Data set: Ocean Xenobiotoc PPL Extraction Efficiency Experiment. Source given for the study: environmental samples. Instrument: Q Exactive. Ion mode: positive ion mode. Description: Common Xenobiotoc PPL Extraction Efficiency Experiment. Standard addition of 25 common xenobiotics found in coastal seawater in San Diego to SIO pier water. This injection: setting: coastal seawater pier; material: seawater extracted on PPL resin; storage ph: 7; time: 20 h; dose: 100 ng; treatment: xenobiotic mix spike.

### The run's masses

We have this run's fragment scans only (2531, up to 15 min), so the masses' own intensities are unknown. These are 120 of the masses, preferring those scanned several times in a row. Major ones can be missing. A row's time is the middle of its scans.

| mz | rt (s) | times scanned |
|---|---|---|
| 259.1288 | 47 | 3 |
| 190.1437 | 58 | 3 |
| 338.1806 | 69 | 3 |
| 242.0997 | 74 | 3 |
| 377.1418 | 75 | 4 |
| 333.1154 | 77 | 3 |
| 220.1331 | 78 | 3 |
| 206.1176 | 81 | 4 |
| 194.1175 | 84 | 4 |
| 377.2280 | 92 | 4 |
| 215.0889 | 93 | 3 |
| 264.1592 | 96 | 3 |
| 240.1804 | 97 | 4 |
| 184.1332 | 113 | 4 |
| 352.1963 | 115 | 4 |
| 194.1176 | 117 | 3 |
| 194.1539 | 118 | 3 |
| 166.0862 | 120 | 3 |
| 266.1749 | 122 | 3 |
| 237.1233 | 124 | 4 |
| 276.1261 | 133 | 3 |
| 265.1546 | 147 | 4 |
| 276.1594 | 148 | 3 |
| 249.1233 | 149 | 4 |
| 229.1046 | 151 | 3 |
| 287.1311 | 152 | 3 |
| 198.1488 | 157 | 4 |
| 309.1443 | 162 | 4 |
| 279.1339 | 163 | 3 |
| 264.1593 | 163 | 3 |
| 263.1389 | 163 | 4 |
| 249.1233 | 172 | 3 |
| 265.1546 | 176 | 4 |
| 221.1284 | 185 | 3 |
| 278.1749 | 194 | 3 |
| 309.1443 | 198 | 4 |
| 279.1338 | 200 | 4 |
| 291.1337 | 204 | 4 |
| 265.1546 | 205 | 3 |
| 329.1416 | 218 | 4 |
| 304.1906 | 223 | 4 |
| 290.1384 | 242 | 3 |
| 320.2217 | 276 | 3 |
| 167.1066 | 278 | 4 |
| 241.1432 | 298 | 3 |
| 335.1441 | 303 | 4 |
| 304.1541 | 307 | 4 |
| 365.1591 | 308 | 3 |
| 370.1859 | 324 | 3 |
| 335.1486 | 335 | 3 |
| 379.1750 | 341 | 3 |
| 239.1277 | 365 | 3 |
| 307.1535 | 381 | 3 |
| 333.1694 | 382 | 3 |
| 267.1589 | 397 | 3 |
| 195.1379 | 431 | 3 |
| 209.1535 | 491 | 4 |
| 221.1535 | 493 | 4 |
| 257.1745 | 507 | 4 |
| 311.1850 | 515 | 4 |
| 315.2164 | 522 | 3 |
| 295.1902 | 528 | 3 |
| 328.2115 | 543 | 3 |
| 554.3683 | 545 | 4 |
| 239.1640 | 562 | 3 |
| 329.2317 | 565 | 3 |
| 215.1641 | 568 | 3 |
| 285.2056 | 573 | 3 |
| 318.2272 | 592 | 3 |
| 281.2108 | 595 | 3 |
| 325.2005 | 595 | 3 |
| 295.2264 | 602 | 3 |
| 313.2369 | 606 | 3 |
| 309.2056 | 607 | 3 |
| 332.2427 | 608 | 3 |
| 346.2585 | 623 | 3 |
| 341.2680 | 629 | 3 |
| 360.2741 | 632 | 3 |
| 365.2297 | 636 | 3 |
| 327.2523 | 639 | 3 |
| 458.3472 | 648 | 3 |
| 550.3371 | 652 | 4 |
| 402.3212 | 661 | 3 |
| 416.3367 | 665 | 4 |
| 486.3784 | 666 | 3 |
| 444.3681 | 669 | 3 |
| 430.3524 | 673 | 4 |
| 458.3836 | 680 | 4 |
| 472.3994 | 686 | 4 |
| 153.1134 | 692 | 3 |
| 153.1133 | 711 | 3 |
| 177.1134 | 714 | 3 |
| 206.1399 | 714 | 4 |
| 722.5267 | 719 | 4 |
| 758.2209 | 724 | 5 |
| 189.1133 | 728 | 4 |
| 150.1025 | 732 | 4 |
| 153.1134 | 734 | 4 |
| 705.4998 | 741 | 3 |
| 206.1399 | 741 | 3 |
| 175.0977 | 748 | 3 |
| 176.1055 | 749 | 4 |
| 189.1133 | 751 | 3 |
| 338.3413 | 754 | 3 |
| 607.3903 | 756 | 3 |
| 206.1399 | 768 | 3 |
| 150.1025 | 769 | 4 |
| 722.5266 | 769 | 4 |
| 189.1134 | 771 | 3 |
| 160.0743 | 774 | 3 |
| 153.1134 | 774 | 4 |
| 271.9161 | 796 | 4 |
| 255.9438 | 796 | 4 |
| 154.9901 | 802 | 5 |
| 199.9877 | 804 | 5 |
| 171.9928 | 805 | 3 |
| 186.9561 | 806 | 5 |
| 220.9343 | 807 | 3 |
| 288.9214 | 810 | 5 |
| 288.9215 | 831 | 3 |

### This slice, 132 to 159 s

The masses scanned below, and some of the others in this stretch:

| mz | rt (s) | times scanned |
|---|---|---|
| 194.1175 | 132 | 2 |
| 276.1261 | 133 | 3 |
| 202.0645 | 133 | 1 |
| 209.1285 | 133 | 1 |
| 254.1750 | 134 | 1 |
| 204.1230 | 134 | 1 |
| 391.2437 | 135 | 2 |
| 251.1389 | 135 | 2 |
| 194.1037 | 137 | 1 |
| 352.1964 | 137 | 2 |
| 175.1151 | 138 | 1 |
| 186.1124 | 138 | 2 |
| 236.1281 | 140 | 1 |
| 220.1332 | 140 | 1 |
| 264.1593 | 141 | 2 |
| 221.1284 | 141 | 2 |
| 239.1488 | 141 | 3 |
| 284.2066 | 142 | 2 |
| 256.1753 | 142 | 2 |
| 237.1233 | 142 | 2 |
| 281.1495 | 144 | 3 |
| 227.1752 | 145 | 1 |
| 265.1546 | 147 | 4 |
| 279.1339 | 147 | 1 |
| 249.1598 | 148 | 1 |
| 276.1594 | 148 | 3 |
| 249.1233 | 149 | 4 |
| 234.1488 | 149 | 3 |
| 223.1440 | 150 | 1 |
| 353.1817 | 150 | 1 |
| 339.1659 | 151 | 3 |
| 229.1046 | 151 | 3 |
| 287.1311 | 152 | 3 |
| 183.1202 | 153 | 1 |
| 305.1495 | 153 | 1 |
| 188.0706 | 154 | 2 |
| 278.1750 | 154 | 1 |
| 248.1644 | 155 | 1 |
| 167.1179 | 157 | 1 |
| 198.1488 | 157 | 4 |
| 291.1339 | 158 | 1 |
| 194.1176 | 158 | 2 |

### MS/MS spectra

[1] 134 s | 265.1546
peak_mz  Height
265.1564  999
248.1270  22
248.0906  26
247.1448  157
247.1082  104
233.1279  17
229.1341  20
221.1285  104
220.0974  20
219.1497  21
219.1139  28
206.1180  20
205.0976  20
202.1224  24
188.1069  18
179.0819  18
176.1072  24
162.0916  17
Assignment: Ion formula C14H21N2O3+; adduct and structure open.
Peak assignments:
  m/z 162.0916 C10H12NO+
  m/z 176.1072 C11H14NO+ (loss of C3H7NO2)
  m/z 179.0819 C9H11N2O2+ (loss of C5H10O)
  m/z 188.1069 C12H14NO+ (loss of C2H7NO2)
  m/z 202.1224 C13H16NO+ (loss of CH5NO2)
  m/z 205.0976 C11H13N2O2+ (loss of C3H8O)
  m/z 206.1180 C12H16NO2+ (loss of C2H5NO)
  m/z 219.1139 C12H15N2O2+ (loss of C2H6O)
  m/z 219.1497 C13H19N2O+ (loss of CH2O2)
  m/z 220.0974 C12H14NO3+ (loss of C2H7N)
  m/z 221.1285 C12H17N2O2+ (loss of C2H4O)
  m/z 229.1341 C14H17N2O+ (loss of 2 H2O)
  m/z 247.1448 C14H19N2O2+ (loss of H2O)
  m/z 265.1564 C14H21N2O3+ (precursor)

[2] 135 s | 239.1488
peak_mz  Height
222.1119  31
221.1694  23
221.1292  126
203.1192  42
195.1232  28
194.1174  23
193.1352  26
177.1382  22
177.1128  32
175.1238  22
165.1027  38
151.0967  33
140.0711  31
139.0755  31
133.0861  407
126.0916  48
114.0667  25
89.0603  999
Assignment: Likely formula C10H22O6 ([M+H]+, ion C10H23O6+).
Peak assignments:
  m/z 89.0603 C4H9O2+

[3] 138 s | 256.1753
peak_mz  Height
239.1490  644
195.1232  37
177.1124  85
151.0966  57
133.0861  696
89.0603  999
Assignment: Appears at about the same time as scan 2, and the two masses fit one molecule, C10H22O6, as [M+H]+ there and [M+NH4]+ here. C10H22O6, seen as [M+NH4]+; assigned to pentaethylene glycol, OCCOCCOCCOCCOCCO.
Chance of each structure for C10H22O6 [M+NH4]+:
  91% pentaethylene glycol, OCCOCCOCCOCCOCCO
  9% other
Peak assignments:
  m/z 89.0603 C4H9O2+ (*CCOCCO)
  m/z 151.0966 C6H15O4+ (*OCCOCCOCCO)
  m/z 177.1124 C8H17O4+ (*CCOCCOCCOCCO)
  m/z 239.1490 C10H23O6+ (loss of NH3)

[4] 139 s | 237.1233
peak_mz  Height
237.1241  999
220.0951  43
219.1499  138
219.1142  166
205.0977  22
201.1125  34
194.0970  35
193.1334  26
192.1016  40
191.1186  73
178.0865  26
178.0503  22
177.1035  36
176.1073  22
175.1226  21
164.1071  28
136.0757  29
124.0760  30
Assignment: Ion formula C12H17N2O3+; adduct and structure open.
Peak assignments:
  m/z 124.0760 C7H10NO+
  m/z 136.0757 C8H10NO+
  m/z 164.1071 C10H14NO+ (loss of C2H3NO2)
  m/z 175.1226 C11H15N2+ (loss of CH2O3)
  m/z 176.1073 C11H14NO+ (loss of CH3NO2)
  m/z 177.1035 C10H13N2O+ (loss of C2H4O2)
  m/z 178.0503 C9H8NO3+ (loss of C3H9N)
  m/z 178.0865 C10H12NO2+ (loss of C2H5NO)
  m/z 191.1186 C11H15N2O+ (loss of CH2O2)
  m/z 192.1016 C11H14NO2+ (loss of CH3NO)
  m/z 193.1334 C11H17N2O+ (loss of CO2)
  m/z 205.0977 C11H13N2O2+ (loss of CH4O)
  m/z 219.1142 C12H15N2O2+ (loss of H2O)
  m/z 237.1241 C12H17N2O3+ (precursor)

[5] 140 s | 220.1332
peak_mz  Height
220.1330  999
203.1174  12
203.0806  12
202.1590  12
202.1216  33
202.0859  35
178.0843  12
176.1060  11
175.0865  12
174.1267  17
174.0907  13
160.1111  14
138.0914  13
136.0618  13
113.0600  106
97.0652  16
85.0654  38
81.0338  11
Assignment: Ion formula C13H18NO2+; adduct and structure open. This scan alone may not settle the call.

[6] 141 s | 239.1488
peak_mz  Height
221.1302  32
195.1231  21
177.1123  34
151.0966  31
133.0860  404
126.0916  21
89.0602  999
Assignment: Comes out with scan 3, and together they fit one molecule, C10H22O6, as [M+NH4]+ there and [M+H]+ here. That would make the ion C10H23O6+.
Peak assignments:
  m/z 89.0602 C4H9O2+

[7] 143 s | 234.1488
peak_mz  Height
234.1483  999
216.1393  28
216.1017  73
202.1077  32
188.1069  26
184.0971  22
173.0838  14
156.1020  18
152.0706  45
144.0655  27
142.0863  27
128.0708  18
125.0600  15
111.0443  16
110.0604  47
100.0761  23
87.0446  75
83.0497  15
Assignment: Ion formula C14H20NO2+; adduct and structure open.
Peak assignments:
  m/z 83.0497 C5H7O+
  m/z 87.0446 C4H7O2+
  m/z 100.0761 C5H10NO+
  m/z 110.0604 C6H8NO+
  m/z 111.0443 C6H7O2+
  m/z 125.0600 C7H9O2+
  m/z 128.0708 C6H10NO2+
  m/z 142.0863 C7H12NO2+ (loss of C7H8)
  m/z 152.0706 C8H10NO2+ (loss of C6H10)
  m/z 156.1020 C8H14NO2+ (loss of C6H6)
  m/z 173.0838 C11H11NO+•
  m/z 188.1069 C12H14NO+ (loss of C2H6O)
  m/z 216.1393 C14H18NO+ (loss of H2O)
  m/z 234.1483 C14H20NO2+ (precursor)

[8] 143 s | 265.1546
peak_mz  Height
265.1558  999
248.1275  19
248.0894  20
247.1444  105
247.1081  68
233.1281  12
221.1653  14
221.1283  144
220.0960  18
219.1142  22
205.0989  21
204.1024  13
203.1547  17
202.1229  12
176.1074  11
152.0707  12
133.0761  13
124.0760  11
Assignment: Ion formula C14H21N2O3+; adduct and structure open.
Peak assignments:
  m/z 124.0760 C7H10NO+
  m/z 133.0761 C8H9N2+
  m/z 152.0707 C8H10NO2+
  m/z 176.1074 C11H14NO+ (loss of C3H7NO2)
  m/z 202.1229 C13H16NO+ (loss of CH5NO2)
  m/z 203.1547 C13H19N2+ (loss of CH2O3)
  m/z 204.1024 C12H14NO2+ (loss of C2H7NO)
  m/z 219.1142 C12H15N2O2+ (loss of C2H6O)
  m/z 221.1283 C12H17N2O2+ (loss of C2H4O)
  m/z 221.1653 C13H21N2O+ (loss of CO2)
  m/z 233.1281 C13H17N2O2+ (loss of CH4O)
  m/z 247.1444 C14H19N2O2+ (loss of H2O)
  m/z 265.1558 C14H21N2O3+ (precursor)

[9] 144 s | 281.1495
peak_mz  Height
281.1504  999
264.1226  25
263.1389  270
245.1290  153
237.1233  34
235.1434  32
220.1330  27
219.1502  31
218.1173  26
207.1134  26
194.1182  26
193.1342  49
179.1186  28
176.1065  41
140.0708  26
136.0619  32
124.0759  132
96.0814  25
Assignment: Ion formula C14H21N2O4+; adduct and structure open.
Peak assignments:
  m/z 96.0814 C6H10N+
  m/z 124.0759 C7H10NO+
  m/z 140.0708 C7H10NO2+
  m/z 176.1065 C11H14NO+
  m/z 179.1186 C10H15N2O+
  m/z 193.1342 C11H17N2O+ (loss of C3H4O3)
  m/z 194.1182 C11H16NO2+ (loss of C3H5NO2)
  m/z 207.1134 C11H15N2O2+ (loss of C3H6O2)
  m/z 218.1173 C13H16NO2+ (loss of CH5NO2)
  m/z 219.1502 C13H19N2O+ (loss of CH2O3)
  m/z 220.1330 C13H18NO2+ (loss of CH3NO2)
  m/z 237.1233 C12H17N2O3+ (loss of C2H4O)
  m/z 245.1290 C14H17N2O2+ (loss of 2 H2O)
  m/z 263.1389 C14H19N2O3+ (loss of H2O)
  m/z 281.1504 C14H21N2O4+ (precursor)

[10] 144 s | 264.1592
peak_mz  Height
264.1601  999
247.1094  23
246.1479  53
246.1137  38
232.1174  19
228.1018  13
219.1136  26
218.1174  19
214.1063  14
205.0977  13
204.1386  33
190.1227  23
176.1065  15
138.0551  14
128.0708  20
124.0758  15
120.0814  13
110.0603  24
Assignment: Likely formula C15H21NO3 ([M+H]+, ion C15H22NO3+).
Peak assignments:
  m/z 110.0603 C6H8NO+
  m/z 120.0814 C8H10N+
  m/z 124.0758 C7H10NO+
  m/z 128.0708 C6H10NO2+
  m/z 138.0551 C7H8NO2+
  m/z 176.1065 C11H14NO+ (loss of C4H8O2)
  m/z 190.1227 C12H16NO+ (loss of C3H6O2)
  m/z 204.1386 C13H18NO+ (loss of C2H4O2)
  m/z 218.1174 C13H16NO2+ (loss of C2H6O)
  m/z 264.1601 C15H22NO3+ (precursor)

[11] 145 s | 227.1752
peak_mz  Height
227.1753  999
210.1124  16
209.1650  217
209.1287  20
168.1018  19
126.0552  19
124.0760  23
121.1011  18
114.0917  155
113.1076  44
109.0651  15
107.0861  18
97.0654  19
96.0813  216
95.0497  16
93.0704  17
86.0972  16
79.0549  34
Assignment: Ion formula C12H23N2O2+; adduct and structure open.
Peak assignments:
  m/z 79.0549 C6H7+
  m/z 86.0972 C5H12N+
  m/z 93.0704 C7H9+
  m/z 95.0497 C6H7O+
  m/z 96.0813 C6H10N+
  m/z 97.0654 C6H9O+
  m/z 107.0861 C8H11+
  m/z 109.0651 C7H9O+
  m/z 113.1076 C6H13N2+
  m/z 114.0917 C6H12NO+
  m/z 124.0760 C7H10NO+
  m/z 126.0552 C6H8NO2+
  m/z 168.1018 C9H14NO2+ (loss of C3H9N)
  m/z 209.1650 C12H21N2O+ (loss of H2O)
  m/z 227.1753 C12H23N2O2+ (precursor)

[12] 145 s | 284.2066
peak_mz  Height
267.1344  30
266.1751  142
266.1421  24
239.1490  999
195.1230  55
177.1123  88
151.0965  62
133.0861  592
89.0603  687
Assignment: [M+NH4]+ of C12H26O6; best candidate, uncertain: 3,6,9,12,15-Pentaoxaheptadecan-1-ol, CCOCCOCCOCCOCCOCCO. Likely class: Organooxygen compounds.
Chance of each structure for C12H26O6 [M+NH4]+:
  54% 3,6,9,12,15-Pentaoxaheptadecan-1-ol, CCOCCOCCOCCOCCOCCO
  46% other
Peak assignments:
  m/z 89.0603 C4H9O2+
  m/z 151.0965 C6H15O4+
  m/z 195.1230 C8H19O5+ (loss of C4H11NO)
  m/z 239.1490 C10H23O6+ (loss of C2H7N)

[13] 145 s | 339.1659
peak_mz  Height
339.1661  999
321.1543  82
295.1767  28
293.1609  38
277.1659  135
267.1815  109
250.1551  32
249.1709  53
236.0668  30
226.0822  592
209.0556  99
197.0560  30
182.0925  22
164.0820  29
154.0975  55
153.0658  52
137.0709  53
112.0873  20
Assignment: Best ion formula, uncertain: C15H23N4O5+.
Peak assignments:
  m/z 137.0709 C7H9N2O+
  m/z 153.0658 C7H9N2O2+
  m/z 154.0975 C7H12N3O+
  m/z 164.0820 C8H10N3O+
  m/z 197.0560 C8H9N2O4+
  m/z 209.0556 C9H9N2O4+
  m/z 226.0822 C9H12N3O4+
  m/z 236.0668 C10H10N3O4+
  m/z 249.1709 C13H21N4O+ (loss of C2H2O4)
  m/z 250.1551 C13H20N3O2+ (loss of C2H3NO3)
  m/z 267.1815 C13H23N4O2+ (loss of C2O3)
  m/z 277.1659 C14H21N4O2+ (loss of CH2O3)
  m/z 293.1609 C14H21N4O3+ (loss of CH2O2)
  m/z 295.1767 C14H23N4O3+ (loss of CO2)
  m/z 339.1661 C15H23N4O5+ (precursor)

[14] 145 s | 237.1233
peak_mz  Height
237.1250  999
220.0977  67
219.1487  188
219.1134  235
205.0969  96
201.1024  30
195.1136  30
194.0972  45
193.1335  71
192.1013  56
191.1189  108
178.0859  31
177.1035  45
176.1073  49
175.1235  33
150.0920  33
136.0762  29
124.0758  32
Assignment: Ion formula C12H17N2O3+; adduct and structure open.
Peak assignments:
  m/z 124.0758 C7H10NO+
  m/z 136.0762 C8H10NO+
  m/z 150.0920 C9H12NO+ (loss of C3H5NO2)
  m/z 175.1235 C11H15N2+ (loss of CH2O3)
  m/z 176.1073 C11H14NO+ (loss of CH3NO2)
  m/z 177.1035 C10H13N2O+ (loss of C2H4O2)
  m/z 178.0859 C10H12NO2+ (loss of C2H5NO)
  m/z 191.1189 C11H15N2O+ (loss of CH2O2)
  m/z 193.1335 C11H17N2O+ (loss of CO2)
  m/z 195.1136 C10H15N2O2+ (loss of C2H2O)
  m/z 201.1024 C12H13N2O+ (loss of 2 H2O)
  m/z 205.0969 C11H13N2O2+ (loss of CH4O)
  m/z 219.1134 C12H15N2O2+ (loss of H2O)
  m/z 220.0977 C12H14NO3+ (loss of NH3)
  m/z 237.1250 C12H17N2O3+ (precursor)

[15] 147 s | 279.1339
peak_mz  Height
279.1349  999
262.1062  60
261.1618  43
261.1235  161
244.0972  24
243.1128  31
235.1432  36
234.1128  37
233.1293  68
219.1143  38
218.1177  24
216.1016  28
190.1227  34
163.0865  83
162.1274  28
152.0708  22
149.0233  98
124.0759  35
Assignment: Ion formula C14H19N2O4+; adduct and structure open.
Peak assignments:
  m/z 124.0759 C7H10NO+
  m/z 149.0233 C8H5O3+
  m/z 152.0708 C8H10NO2+
  m/z 162.1274 C11H16N+
  m/z 163.0865 C9H11N2O+
  m/z 190.1227 C12H16NO+ (loss of C2H3NO3)
  m/z 216.1016 C13H14NO2+ (loss of CH5NO2)
  m/z 218.1177 C13H16NO2+ (loss of CH3NO2)
  m/z 219.1143 C12H15N2O2+ (loss of C2H4O2)
  m/z 233.1293 C13H17N2O2+ (loss of CH2O2)
  m/z 234.1128 C13H16NO3+ (loss of CH3NO)
  m/z 243.1128 C14H15N2O2+ (loss of 2 H2O)
  m/z 244.0972 C14H14NO3+ (loss of H2O + NH3)
  m/z 261.1235 C14H17N2O3+ (loss of H2O)
  m/z 279.1349 C14H19N2O4+ (precursor)

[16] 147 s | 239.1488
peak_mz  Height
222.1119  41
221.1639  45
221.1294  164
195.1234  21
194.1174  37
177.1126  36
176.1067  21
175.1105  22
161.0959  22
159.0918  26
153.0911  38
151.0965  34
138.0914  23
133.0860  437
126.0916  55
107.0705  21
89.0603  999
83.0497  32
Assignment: Elutes with scan 3, and together they fit one molecule, C10H22O6, as [M+NH4]+ there and [M+H]+ here. So this ion is probably C10H23O6+.
Peak assignments:
  m/z 89.0603 C4H9O2+

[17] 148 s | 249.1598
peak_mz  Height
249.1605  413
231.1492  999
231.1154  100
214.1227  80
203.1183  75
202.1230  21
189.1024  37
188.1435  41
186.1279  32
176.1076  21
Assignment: Likely formula C14H20N2O2 ([M+H]+, ion C14H21N2O2+).
Peak assignments:
  m/z 188.1435 C13H18N+ (loss of CH3NO2)
  m/z 203.1183 C12H15N2O+ (loss of C2H6O)
  m/z 214.1227 C14H16NO+ (loss of H2O + NH3)
  m/z 231.1492 C14H19N2O+ (loss of H2O)
  m/z 249.1605 C14H21N2O2+ (precursor)

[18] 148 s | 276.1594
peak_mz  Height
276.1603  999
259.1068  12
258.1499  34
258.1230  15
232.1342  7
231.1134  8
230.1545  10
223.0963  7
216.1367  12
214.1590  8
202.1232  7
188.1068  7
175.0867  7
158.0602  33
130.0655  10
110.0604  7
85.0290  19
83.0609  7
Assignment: Likely formula C16H21NO3 ([M+H]+, ion C16H22NO3+).
Chance of each structure for C16H21NO3 [M+H]+:
  18% Annotine, CC12CC34C5CCCN3CC=CC4(O)C1CC5OC2=O
  82% other
Peak assignments:
  m/z 85.0290 C4H5O2+
  m/z 110.0604 C6H8NO+
  m/z 130.0655 C9H8N+
  m/z 158.0602 C10H8NO+
  m/z 188.1068 C12H14NO+ (loss of C4H8O2)
  m/z 202.1232 C13H16NO+ (loss of C3H6O2)
  m/z 214.1590 C15H20N+ (loss of CH2O3)
  m/z 230.1545 C15H20NO+ (loss of CH2O2)
  m/z 232.1342 C14H18NO2+ (loss of C2H4O)
  m/z 258.1499 C16H20NO2+ (loss of H2O)
  m/z 276.1603 C16H22NO3+ (precursor)

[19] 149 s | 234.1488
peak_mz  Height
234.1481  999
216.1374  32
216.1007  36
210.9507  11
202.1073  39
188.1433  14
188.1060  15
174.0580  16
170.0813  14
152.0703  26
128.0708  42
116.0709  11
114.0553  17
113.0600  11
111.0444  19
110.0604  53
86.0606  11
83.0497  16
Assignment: Ion formula C14H20NO2+; adduct and structure open.
Peak assignments:
  m/z 83.0497 C5H7O+
  m/z 86.0606 C4H8NO+
  m/z 110.0604 C6H8NO+
  m/z 111.0444 C6H7O2+
  m/z 113.0600 C6H9O2+
  m/z 114.0553 C5H8NO2+
  m/z 116.0709 C5H10NO2+
  m/z 128.0708 C6H10NO2+
  m/z 152.0703 C8H10NO2+ (loss of C6H10)
  m/z 188.1433 C13H18N+ (loss of CH2O2)
  m/z 234.1481 C14H20NO2+ (precursor)

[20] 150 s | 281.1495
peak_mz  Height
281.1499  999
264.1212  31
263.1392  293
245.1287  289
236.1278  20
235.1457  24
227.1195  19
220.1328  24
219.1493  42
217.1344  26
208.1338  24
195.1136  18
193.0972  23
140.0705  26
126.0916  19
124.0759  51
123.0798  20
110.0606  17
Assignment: Ion formula C14H21N2O4+; adduct and structure open.
Peak assignments:
  m/z 110.0606 C6H8NO+
  m/z 123.0798 C8H11O+
  m/z 124.0759 C7H10NO+
  m/z 126.0916 C7H12NO+
  m/z 140.0705 C7H10NO2+
  m/z 193.0972 C10H13N2O2+ (loss of C4H8O2)
  m/z 195.1136 C10H15N2O2+ (loss of C4H6O2)
  m/z 208.1338 C12H18NO2+ (loss of C2H3NO2)
  m/z 217.1344 C13H17N2O+ (loss of CH2O2 + H2O)
  m/z 219.1493 C13H19N2O+ (loss of CH2O3)
  m/z 235.1457 C13H19N2O2+ (loss of CH2O2)
  m/z 236.1278 C13H18NO3+ (loss of CH3NO)
  m/z 245.1287 C14H17N2O2+ (loss of 2 H2O)
  m/z 263.1392 C14H19N2O3+ (loss of H2O)
  m/z 281.1499 C14H21N2O4+ (precursor)

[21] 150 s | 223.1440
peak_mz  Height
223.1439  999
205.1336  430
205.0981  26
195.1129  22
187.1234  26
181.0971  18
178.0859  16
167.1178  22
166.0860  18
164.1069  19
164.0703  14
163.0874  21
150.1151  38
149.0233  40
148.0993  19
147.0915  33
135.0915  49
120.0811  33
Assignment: Ion formula C12H19N2O2+; adduct and structure open.
Peak assignments:
  m/z 120.0811 C8H10N+
  m/z 135.0915 C8H11N2+ (loss of C4H8O2)
  m/z 147.0915 C9H11N2+ (loss of C3H8O2)
  m/z 163.0874 C9H11N2O+ (loss of C3H8O)
  m/z 164.1069 C10H14NO+ (loss of C2H5NO)
  m/z 166.0860 C9H12NO2+ (loss of C3H7N)
  m/z 167.1178 C9H15N2O+ (loss of C3H4O)
  m/z 181.0971 C9H13N2O2+ (loss of C3H6)
  m/z 187.1234 C12H15N2+ (loss of 2 H2O)
  m/z 195.1129 C10H15N2O2+ (loss of C2H4)
  m/z 205.1336 C12H17N2O+ (loss of H2O)
  m/z 223.1439 C12H19N2O2+ (precursor)

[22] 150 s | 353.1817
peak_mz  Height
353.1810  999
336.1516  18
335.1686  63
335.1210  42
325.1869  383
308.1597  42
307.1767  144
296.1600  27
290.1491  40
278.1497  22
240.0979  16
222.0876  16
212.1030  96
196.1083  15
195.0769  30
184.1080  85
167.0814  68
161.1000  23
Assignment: Ion formula C16H25N4O5+; adduct and structure open.
Peak assignments:
  m/z 167.0814 C8H11N2O2+
  m/z 184.1080 C8H14N3O2+
  m/z 195.0769 C9H11N2O3+
  m/z 212.1030 C9H14N3O3+
  m/z 222.0876 C10H12N3O3+
  m/z 240.0979 C10H14N3O4+
  m/z 278.1497 C14H20N3O3+ (loss of C2H5NO2)
  m/z 307.1767 C15H23N4O3+ (loss of CH2O2)
  m/z 325.1869 C15H25N4O4+ (loss of CO)
  m/z 353.1810 C16H25N4O5+ (precursor)

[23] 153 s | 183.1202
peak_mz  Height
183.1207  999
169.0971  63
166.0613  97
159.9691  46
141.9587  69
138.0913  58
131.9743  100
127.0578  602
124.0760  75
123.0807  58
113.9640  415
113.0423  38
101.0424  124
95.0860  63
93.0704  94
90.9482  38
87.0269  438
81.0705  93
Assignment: Best ion formula, uncertain: C11H19S+.
Peak assignments:
  m/z 81.0705 C6H9+
  m/z 87.0269 C4H7S+ (loss of C7H12)
  m/z 93.0704 C7H9+ (loss of C4H10S)
  m/z 95.0860 C7H11+ (loss of C4H8S)
  m/z 101.0424 C5H9S+ (loss of C6H10)
  m/z 113.0423 C6H9S+ (loss of C5H10)
  m/z 127.0578 C7H11S+ (loss of C4H8)
  m/z 183.1207 C11H19S+ (precursor)

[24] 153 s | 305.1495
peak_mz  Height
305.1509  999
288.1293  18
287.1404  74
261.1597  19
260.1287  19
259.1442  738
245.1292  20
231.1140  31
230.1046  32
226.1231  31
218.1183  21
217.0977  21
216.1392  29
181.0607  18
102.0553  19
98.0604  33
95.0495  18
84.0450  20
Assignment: Ion formula C16H21N2O4+; adduct and structure open.
Chance of each structure for C16H20N2O4 [M+H]+:
  6% O=C1CC2OCC=C3CN4CCC5(C(=O)O)C(N1)C2C3CC45
  5% CCC1=C(C=C2NC(=O)C(CCC(=O)O)=C2C)NC(=O)C1C
  4% CCC1C(=O)NC(C=C2NC(=O)C(CCC(=O)O)=C2C)=C1C
  85% other
Peak assignments:
  m/z 98.0604 C5H8NO+
  m/z 226.1231 C15H16NO+ (loss of CH5NO3)
  m/z 231.1140 C13H15N2O2+ (loss of C3H6O2)
  m/z 259.1442 C15H19N2O2+ (loss of CH2O2)
  m/z 287.1404 C16H19N2O3+ (loss of H2O)
  m/z 305.1509 C16H21N2O4+ (precursor)

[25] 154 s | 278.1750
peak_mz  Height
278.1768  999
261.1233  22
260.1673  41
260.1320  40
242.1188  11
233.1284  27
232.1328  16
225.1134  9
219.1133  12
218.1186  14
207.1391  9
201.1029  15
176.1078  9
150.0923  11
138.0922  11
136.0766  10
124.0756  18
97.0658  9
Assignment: Ion formula C16H24NO3+; adduct and structure open.
Peak assignments:
  m/z 97.0658 C6H9O+
  m/z 124.0756 C7H10NO+
  m/z 136.0766 C8H10NO+
  m/z 138.0922 C8H12NO+
  m/z 150.0923 C9H12NO+
  m/z 176.1078 C11H14NO+
  m/z 207.1391 C13H19O2+ (loss of C3H5NO)
  m/z 218.1186 C13H16NO2+ (loss of C3H8O)
  m/z 232.1328 C14H18NO2+ (loss of C2H6O)
  m/z 278.1768 C16H24NO3+ (precursor)

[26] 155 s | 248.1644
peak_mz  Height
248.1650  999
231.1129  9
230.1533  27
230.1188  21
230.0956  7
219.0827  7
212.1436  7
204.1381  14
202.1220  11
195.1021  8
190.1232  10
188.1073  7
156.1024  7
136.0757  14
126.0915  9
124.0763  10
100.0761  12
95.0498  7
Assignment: Best ion formula, uncertain: C15H22NO2+.
Peak assignments:
  m/z 95.0498 C6H7O+
  m/z 100.0761 C5H10NO+
  m/z 124.0763 C7H10NO+
  m/z 126.0915 C7H12NO+
  m/z 136.0757 C8H10NO+
  m/z 156.1024 C8H14NO2+ (loss of C7H8)
  m/z 188.1073 C12H14NO+ (loss of C3H8O)
  m/z 190.1232 C12H16NO+ (loss of C3H6O)
  m/z 204.1381 C13H18NO+ (loss of C2H4O)
  m/z 212.1436 C15H18N+ (loss of 2 H2O)
  m/z 248.1650 C15H22NO2+ (precursor)

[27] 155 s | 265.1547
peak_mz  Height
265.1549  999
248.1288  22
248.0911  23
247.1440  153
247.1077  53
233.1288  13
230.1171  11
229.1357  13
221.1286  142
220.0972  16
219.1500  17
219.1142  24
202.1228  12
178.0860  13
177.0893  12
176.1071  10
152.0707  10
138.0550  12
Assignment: Ion formula C14H21N2O3+; adduct and structure open.
Peak assignments:
  m/z 138.0550 C7H8NO2+
  m/z 152.0707 C8H10NO2+
  m/z 176.1071 C11H14NO+ (loss of C3H7NO2)
  m/z 178.0860 C10H12NO2+ (loss of C4H9NO)
  m/z 202.1228 C13H16NO+ (loss of CH5NO2)
  m/z 219.1142 C12H15N2O2+ (loss of C2H6O)
  m/z 219.1500 C13H19N2O+ (loss of CH2O2)
  m/z 220.0972 C12H14NO3+ (loss of C2H7N)
  m/z 221.1286 C12H17N2O2+ (loss of C2H4O)
  m/z 233.1288 C13H17N2O2+ (loss of CH4O)
  m/z 247.1440 C14H19N2O2+ (loss of H2O)
  m/z 248.1288 C14H18NO3+ (loss of NH3)
  m/z 265.1549 C14H21N2O3+ (precursor)

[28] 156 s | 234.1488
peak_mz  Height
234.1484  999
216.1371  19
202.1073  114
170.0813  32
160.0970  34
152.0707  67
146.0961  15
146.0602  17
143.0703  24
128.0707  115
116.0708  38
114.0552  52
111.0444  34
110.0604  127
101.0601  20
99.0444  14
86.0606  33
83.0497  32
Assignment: Ion formula C14H20NO2+; adduct and structure open.
Peak assignments:
  m/z 83.0497 C5H7O+
  m/z 86.0606 C4H8NO+
  m/z 99.0444 C5H7O2+
  m/z 101.0601 C5H9O2+
  m/z 110.0604 C6H8NO+
  m/z 111.0444 C6H7O2+
  m/z 114.0552 C5H8NO2+
  m/z 116.0708 C5H10NO2+
  m/z 128.0707 C6H10NO2+
  m/z 146.0602 C9H8NO+ (loss of C5H12O)
  m/z 146.0961 C10H12N+ (loss of C4H8O2)
  m/z 152.0707 C8H10NO2+ (loss of C6H10)
  m/z 234.1484 C14H20NO2+ (precursor)

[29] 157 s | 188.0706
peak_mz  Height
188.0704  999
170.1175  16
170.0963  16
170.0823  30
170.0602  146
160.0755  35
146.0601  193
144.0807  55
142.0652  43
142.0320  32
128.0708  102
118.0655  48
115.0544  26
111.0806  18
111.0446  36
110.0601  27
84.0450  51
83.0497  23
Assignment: Ion formula C11H10NO2+; adduct and structure open.
Peak assignments:
  m/z 83.0497 C5H7O+
  m/z 84.0450 C4H6NO+
  m/z 111.0446 C6H7O2+ (loss of C5H3N)
  m/z 115.0544 C9H7+ (loss of C2H3NO2)
  m/z 118.0655 C8H8N+ (loss of C3H2O2)
  m/z 142.0652 C10H8N+ (loss of CH2O2)
  m/z 144.0807 C10H10N+ (loss of CO2)
  m/z 146.0601 C9H8NO+ (loss of C2H2O)
  m/z 160.0755 C10H10NO+ (loss of CO)
  m/z 170.0602 C11H8NO+ (loss of H2O)
  m/z 188.0704 C11H10NO2+ (precursor)

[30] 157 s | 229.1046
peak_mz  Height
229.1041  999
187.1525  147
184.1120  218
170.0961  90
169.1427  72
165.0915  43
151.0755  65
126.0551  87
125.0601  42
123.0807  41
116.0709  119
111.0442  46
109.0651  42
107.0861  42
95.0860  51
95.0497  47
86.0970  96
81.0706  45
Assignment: Formula: undetermined. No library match.

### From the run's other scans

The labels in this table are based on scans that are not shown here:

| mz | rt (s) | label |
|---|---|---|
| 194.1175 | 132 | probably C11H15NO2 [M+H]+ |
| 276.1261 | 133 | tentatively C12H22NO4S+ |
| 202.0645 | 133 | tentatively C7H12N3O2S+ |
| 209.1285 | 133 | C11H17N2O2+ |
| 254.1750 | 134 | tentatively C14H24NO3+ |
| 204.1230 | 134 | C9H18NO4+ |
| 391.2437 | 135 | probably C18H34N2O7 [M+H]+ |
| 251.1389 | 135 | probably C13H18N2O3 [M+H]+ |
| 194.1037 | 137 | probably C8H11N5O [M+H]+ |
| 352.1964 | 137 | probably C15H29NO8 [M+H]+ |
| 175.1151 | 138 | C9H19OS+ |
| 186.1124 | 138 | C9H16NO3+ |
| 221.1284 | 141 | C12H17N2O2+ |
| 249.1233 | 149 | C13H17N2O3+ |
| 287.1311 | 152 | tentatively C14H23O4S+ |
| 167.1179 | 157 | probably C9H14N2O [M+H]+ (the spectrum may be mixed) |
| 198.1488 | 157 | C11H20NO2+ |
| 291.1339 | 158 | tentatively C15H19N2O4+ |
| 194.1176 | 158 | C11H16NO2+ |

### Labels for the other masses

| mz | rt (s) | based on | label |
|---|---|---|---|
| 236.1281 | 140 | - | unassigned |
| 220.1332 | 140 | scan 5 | probably C13H18NO2+ |
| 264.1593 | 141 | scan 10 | probably C15H21NO3 [M+H]+ |
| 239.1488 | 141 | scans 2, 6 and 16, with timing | probably [M+H]+ of the molecule that gives 256.1753 (pentaethylene glycol), usually a lab contaminant |
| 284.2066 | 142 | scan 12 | tentatively 3,6,9,12,15-Pentaoxaheptadecan-1-ol, C12H26O6 [M+NH4]+, usually a lab contaminant |
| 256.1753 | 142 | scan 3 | pentaethylene glycol, C10H22O6 [M+NH4]+, usually a lab contaminant |
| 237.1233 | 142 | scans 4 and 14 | C12H17N2O3+ |
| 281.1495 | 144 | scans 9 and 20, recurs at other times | C14H21N2O4+ (perhaps background, or a peak's tail) |
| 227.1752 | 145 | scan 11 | C12H23N2O2+ |
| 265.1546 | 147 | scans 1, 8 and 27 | C14H21N2O3+ |
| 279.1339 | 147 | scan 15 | C14H19N2O4+ |
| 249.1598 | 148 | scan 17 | probably C14H20N2O2 [M+H]+ |
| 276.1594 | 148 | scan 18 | probably C16H21NO3 [M+H]+ |
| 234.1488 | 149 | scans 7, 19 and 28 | C14H20NO2+ |
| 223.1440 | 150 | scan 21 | C12H19N2O2+ |
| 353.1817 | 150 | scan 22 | C16H25N4O5+ |
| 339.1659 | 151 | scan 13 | tentatively C15H23N4O5+ |
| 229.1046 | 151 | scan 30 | unassigned |
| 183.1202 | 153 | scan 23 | tentatively C11H19S+ |
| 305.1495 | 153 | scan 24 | C16H21N2O4+ |
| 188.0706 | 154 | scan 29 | C11H10NO2+ |
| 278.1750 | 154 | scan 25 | C16H24NO3+ |
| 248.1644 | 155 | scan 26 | tentatively C15H22NO2+ |

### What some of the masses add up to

- At 142 s, 2 masses probably come from one molecule, pentaethylene glycol (C10H22O6), usually a lab contaminant: 256.1753 [M+NH4]+ and 239.1488 [M+H]+.